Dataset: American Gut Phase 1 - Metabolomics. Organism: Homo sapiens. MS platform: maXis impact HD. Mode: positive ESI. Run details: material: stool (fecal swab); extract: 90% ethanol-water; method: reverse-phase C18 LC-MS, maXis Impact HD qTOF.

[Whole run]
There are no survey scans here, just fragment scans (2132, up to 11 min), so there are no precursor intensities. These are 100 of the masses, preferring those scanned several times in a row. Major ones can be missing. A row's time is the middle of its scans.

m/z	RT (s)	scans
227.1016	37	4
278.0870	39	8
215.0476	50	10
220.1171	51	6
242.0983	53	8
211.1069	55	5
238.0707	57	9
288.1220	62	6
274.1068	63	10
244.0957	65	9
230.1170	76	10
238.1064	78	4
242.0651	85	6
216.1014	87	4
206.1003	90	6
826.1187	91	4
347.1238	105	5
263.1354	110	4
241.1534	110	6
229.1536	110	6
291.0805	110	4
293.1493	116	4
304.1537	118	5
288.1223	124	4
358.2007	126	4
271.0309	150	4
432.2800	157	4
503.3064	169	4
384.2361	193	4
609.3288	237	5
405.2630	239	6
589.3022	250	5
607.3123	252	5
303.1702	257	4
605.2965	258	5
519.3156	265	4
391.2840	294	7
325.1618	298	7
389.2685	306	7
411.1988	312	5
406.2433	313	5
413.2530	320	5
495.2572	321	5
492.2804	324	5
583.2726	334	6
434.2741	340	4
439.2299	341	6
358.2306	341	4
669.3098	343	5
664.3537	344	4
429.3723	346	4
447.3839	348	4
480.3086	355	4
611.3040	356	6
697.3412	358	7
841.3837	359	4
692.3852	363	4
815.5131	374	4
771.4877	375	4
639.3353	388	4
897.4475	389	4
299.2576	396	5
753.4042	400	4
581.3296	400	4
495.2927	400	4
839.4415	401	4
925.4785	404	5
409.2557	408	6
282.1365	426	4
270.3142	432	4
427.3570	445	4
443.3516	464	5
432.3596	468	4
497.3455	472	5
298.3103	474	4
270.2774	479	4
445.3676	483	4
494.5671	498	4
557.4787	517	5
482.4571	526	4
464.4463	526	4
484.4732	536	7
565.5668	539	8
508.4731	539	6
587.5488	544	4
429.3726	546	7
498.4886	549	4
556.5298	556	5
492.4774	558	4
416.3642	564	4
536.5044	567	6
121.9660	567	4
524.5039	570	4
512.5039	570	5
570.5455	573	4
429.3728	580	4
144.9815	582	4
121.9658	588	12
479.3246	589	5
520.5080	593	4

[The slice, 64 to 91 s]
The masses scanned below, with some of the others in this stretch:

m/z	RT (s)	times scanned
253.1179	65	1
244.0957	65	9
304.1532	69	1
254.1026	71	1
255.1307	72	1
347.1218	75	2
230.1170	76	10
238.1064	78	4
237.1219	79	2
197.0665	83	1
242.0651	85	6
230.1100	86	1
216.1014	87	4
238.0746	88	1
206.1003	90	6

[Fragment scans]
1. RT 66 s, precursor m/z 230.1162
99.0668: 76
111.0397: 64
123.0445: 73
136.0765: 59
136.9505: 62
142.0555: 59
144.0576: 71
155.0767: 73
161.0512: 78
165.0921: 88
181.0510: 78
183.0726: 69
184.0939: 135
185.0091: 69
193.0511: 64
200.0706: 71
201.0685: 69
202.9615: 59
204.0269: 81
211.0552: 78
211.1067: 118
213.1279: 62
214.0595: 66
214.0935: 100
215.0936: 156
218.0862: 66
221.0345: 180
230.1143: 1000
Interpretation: By mass alone: 123.0445 C7H7O2+.

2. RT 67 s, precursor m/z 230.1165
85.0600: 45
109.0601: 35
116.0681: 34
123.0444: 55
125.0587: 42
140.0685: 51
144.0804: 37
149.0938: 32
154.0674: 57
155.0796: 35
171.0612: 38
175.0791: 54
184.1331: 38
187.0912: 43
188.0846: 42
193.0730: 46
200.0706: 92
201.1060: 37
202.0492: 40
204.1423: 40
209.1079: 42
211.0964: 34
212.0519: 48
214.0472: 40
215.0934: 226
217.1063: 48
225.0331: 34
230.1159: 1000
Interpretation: The ion is C14H16NO2+. This scan alone may not settle the call.

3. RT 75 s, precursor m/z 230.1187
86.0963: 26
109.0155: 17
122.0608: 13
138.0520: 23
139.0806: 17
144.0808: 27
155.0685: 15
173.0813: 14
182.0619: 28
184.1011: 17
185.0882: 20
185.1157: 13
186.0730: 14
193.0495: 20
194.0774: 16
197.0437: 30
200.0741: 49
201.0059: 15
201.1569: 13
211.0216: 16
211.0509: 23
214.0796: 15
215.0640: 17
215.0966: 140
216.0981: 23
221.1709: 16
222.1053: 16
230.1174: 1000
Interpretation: By mass alone: 144.0808 C10H10N+.

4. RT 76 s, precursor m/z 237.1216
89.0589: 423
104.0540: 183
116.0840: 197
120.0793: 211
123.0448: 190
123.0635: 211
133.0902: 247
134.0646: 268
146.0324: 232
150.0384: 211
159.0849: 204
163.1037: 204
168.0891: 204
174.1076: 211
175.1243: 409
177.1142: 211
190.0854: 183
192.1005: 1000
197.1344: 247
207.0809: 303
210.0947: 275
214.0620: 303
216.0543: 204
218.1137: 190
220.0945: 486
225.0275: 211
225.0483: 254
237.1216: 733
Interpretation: Neutral losses: NH3 to 220.0945, CH3NO to 192.1005. By mass alone: 89.0589 C4H9O2+. Commonly read as 89.0589 (polyethylene glycol unit), though other structures fit.

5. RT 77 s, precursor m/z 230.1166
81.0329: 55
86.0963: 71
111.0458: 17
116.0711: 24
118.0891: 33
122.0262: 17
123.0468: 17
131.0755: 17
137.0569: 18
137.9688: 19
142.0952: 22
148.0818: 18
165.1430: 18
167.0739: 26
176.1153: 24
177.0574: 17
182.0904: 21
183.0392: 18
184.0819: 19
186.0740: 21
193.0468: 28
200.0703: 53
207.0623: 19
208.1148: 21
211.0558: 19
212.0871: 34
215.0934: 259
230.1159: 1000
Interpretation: Ion formula probably C14H16NO2+. Estimated probability 0.61.
Annotated peaks: 81.0329: C5H5O+ loss of C9H11NO | 116.0711: C5H10NO2+ loss of C9H6 | 200.0703: C12H10NO2+ loss of C2H6 | 215.0934: C13H13NO2+• | 230.1159: precursor

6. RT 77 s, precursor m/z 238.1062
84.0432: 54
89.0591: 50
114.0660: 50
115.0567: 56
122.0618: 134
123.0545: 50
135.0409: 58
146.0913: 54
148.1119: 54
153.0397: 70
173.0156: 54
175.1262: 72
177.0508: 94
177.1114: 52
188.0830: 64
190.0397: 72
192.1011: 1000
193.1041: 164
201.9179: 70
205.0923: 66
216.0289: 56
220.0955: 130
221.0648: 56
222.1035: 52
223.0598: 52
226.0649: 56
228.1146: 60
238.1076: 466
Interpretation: The ion is C12H16NO4+. This scan alone may not settle the call. Estimated probability 0.96.
Annotated peaks: 89.0591: C4H9O2+ loss of C8H7NO2 | 148.1119: C10H14N+ loss of C2H2O4 | 192.1011: C11H14NO2+ loss of CH2O2 | 220.0955: C12H14NO3+ loss of H2O | 238.1076: precursor

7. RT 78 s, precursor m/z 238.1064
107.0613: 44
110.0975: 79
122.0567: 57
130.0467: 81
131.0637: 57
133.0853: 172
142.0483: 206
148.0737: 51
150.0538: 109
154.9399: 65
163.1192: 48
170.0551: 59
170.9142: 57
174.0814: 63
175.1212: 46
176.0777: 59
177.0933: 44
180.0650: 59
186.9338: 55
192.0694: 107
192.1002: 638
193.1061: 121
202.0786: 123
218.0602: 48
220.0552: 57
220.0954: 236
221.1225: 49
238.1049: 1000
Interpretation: Neutral losses: H2O to 220.0954, CH2O2 to 192.1002. By mass alone: 170.0551 C6H8N3O3+.

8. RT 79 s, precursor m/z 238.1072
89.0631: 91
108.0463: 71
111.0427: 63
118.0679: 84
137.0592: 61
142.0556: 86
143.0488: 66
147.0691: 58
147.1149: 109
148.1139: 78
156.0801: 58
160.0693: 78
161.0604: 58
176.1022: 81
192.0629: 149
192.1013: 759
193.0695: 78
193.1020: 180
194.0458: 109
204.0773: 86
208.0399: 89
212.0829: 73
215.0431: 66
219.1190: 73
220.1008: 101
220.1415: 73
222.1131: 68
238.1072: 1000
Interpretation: The ion is C12H16NO4+.

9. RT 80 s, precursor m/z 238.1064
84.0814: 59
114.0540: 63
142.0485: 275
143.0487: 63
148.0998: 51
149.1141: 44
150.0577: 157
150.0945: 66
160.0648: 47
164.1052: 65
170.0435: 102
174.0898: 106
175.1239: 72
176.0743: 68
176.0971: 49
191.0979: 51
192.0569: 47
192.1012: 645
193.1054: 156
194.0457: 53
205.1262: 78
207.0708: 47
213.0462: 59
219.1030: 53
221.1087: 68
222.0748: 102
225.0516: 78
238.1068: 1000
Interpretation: The ion is C12H16NO4+. This scan alone may not settle the call.

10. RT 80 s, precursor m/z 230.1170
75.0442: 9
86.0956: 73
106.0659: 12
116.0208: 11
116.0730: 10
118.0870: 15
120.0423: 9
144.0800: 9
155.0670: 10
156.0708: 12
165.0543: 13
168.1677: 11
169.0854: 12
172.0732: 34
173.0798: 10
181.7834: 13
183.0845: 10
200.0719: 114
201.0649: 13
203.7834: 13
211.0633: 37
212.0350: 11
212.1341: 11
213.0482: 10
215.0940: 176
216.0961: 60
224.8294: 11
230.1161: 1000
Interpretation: Ion formula probably C14H16NO2+.

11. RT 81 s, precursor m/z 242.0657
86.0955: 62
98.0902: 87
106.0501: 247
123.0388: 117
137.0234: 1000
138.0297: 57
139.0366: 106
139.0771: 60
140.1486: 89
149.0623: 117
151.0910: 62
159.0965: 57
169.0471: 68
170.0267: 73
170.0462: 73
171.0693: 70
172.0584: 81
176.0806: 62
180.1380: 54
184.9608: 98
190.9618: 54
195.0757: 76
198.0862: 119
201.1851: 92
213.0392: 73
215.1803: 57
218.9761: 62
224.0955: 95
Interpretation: C10H12NO6+; most likely C10H11NO6 as [M+H]+. No structure assigned. Estimated probability 0.86.
Annotated peaks: 106.0501: C3H8NO3+ loss of C7H4O3 | 137.0234: C7H5O3+ loss of C3H7NO3 | 213.0392: C9H9O6+ loss of CH3N
Possible structures for C10H11NO6 [M+H]+ (probability): N-(2,3-Dihydroxybenzoyl)-serine, O=C(NC(CO)C(=O)O)c1cccc(O)c1O (0.47) | 2-[(2,4-dihydroxybenzoyl)amino]-3-hydroxypropanoic acid, O=C(NC(CO)C(=O)O)c1ccc(O)cc1O (0.06) | 2-[(3,4-dihydroxybenzoyl)amino]-3-hydroxypropanoic acid, O=C(NC(CO)C(=O)O)c1ccc(O)c(O)c1 (0.03) | not listed (0.44)

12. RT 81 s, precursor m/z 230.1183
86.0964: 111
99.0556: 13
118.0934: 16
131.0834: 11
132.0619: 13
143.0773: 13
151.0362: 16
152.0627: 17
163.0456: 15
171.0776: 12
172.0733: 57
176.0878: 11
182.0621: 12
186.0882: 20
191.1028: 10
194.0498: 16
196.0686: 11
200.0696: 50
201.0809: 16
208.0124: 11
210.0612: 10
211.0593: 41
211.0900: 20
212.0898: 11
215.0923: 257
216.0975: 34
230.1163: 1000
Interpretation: Ion formula probably C14H16NO2+. This scan alone may not settle the call.

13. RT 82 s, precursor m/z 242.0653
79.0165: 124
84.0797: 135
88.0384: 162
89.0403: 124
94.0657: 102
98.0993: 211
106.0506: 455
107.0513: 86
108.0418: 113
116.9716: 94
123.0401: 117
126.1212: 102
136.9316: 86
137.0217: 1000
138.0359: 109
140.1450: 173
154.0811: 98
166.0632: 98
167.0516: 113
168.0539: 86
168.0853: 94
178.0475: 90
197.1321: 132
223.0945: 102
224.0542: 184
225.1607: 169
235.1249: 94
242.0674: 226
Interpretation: C10H12NO6+; most likely C10H11NO6 as [M+H]+. No structure assigned.

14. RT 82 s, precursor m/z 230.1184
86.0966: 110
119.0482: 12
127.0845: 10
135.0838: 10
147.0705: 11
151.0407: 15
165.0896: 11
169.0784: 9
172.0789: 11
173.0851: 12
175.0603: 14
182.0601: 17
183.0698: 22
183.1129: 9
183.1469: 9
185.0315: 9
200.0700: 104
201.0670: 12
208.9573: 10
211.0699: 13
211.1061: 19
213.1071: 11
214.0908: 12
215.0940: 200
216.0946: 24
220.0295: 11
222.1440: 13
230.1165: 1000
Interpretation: Ion formula probably C14H16NO2+. This scan alone may not settle the call. Estimated probability 0.85.
Annotated peaks: 119.0482: C8H7O+ loss of C6H9NO | 182.0601: C12H8NO+ | 200.0700: C12H10NO2+ loss of C2H6 | 215.0940: C13H13NO2+• | 230.1165: precursor
Possible structures for C14H15NO2 [M+H]+ (probability): acequinoline, COc1ccc2c(C)c(C(C)=O)c(C)nc2c1 (0.11) | 8-methoxy-2,4-dimethyl-2H,3H-furo[3,2-c]quinolin-5-ium, COc1ccc2nc(C)c3c(c2c1)OC(C)C3 (0.05) | 6-methoxy-2,4-dimethyl-2,3-dihydrofuro[3,2-c]quinoline, COc1cccc2c3c(c(C)nc12)CC(C)O3 (0.05) | not listed (0.79)

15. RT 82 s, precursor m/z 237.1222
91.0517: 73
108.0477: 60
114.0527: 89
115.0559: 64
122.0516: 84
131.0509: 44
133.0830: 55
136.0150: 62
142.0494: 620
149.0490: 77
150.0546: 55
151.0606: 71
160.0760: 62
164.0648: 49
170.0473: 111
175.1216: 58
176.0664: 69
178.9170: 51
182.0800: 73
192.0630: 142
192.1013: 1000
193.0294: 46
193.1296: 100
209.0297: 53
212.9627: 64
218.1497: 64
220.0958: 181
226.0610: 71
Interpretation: Ion formula probably C12H17N2O3+. This scan alone may not settle the call. Estimated probability 0.79.
Annotated peaks: 142.0494: C6H8NO3+ loss of C6H9N | 150.0546: C8H8NO2+ loss of C4H9NO | 160.0760: C10H10NO+ loss of C2H7NO2 | 182.0800: C9H12NO3+ loss of C3H5N | 192.1013: C11H14NO2+ loss of CH3NO | 220.0958: C12H14NO3+ loss of NH3

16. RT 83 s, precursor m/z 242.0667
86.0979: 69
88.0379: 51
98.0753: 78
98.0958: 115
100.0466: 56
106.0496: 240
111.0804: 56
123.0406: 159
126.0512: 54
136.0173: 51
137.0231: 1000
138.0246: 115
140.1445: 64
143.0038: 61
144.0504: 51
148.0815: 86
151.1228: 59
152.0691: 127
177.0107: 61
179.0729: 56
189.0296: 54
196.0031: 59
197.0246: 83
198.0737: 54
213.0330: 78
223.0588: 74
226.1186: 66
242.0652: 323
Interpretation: C10H12NO6+; most likely C10H11NO6 as [M+H]+. No structure assigned. This scan alone may not settle the call. Estimated probability 0.84.
Annotated peaks: 106.0496: C3H8NO3+ loss of C7H4O3 | 111.0804: C7H11O+ loss of C3HNO5 | 137.0231: C7H5O3+ loss of C3H7NO3 | 242.0652: precursor
Possible structures for C10H11NO6 [M+H]+ (probability): N-(2,3-Dihydroxybenzoyl)-serine, O=C(NC(CO)C(=O)O)c1cccc(O)c1O (0.38) | 2-[(2,4-dihydroxybenzoyl)amino]-3-hydroxypropanoic acid, O=C(NC(CO)C(=O)O)c1ccc(O)cc1O (0.05) | not listed (0.57)

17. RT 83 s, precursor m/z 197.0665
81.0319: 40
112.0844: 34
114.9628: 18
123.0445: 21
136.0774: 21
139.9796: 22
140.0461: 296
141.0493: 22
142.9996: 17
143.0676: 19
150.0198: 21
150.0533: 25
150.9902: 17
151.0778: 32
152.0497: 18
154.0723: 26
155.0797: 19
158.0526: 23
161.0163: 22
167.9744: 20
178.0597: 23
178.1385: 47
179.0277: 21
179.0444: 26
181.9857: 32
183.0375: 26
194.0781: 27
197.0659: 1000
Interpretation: C7H9N4O3+; most likely C7H8N4O3 as [M+H]+. No structure assigned. Estimated probability 0.94.
Annotated peaks: 81.0319: C3H3N3+• | 140.0461: C5H6N3O2+ loss of C2H3NO | 197.0659: precursor
Possible structures for C7H8N4O3 [M+H]+ (probability): 1,7-dimethyluric acid, Cn1c(=O)[nH]c2[nH]c(=O)n(C)c2c1=O (0.10) | not listed (0.90)

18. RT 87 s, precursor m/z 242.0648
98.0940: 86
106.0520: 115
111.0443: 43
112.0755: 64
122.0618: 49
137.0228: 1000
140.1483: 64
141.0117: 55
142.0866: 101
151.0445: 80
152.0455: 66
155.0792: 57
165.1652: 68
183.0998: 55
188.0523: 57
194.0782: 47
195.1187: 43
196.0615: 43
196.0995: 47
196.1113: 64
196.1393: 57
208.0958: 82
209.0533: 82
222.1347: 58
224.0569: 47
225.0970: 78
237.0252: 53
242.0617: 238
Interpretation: Ion formula probably C10H12NO6+. Estimated probability 0.86.
Annotated peaks: 111.0443: C6H7O2+ loss of C4H5NO4 | 112.0755: C6H10NO+ loss of C4H2O5 | 137.0228: C7H5O3+ loss of C3H7NO3 | 142.0866: C7H12NO2+ loss of C3O4
Possible structures for C10H11NO6 [M+H]+ (probability): N-(2,3-Dihydroxybenzoyl)-serine, O=C(NC(CO)C(=O)O)c1cccc(O)c1O (0.47) | not listed (0.53)

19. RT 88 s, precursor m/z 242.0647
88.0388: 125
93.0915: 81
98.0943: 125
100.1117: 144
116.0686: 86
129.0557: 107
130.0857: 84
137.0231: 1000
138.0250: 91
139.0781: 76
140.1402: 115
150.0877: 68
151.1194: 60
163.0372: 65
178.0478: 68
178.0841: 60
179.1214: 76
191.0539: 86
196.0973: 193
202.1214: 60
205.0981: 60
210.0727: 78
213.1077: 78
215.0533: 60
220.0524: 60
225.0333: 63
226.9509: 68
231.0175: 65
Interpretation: Ion formula probably C10H12NO6+. This scan alone may not settle the call. Estimated probability 0.84.
Annotated peaks: 88.0388: C3H6NO2+ loss of C7H6O4 | 137.0231: C7H5O3+ loss of C3H7NO3
Possible structures for C10H11NO6 [M+H]+ (probability): N-(2,3-Dihydroxybenzoyl)-serine, O=C(NC(CO)C(=O)O)c1cccc(O)c1O (0.34) | not listed (0.66)

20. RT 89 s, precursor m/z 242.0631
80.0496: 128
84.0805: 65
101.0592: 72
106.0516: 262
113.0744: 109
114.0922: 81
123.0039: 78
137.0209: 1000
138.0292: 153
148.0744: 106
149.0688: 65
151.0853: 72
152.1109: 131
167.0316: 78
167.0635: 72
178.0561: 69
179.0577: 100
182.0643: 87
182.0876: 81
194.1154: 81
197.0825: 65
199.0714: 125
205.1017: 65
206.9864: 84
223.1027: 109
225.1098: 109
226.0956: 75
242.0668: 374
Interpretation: By mass alone: 138.0292 C5H4N3O2+, 84.0805 C5H10N+, 80.0496 C5H6N+.

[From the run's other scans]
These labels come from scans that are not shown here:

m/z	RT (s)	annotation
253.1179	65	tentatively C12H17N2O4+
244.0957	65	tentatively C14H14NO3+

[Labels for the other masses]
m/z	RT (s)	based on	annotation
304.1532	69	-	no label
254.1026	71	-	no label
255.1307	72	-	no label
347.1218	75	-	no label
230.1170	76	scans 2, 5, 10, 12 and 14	probably C14H16NO2+
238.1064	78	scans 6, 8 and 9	probably C12H16NO4+
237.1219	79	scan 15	tentatively C12H17N2O3+
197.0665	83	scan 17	probably C7H8N4O3 [M+H]+
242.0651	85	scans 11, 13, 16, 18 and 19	probably C10H11NO6 [M+H]+
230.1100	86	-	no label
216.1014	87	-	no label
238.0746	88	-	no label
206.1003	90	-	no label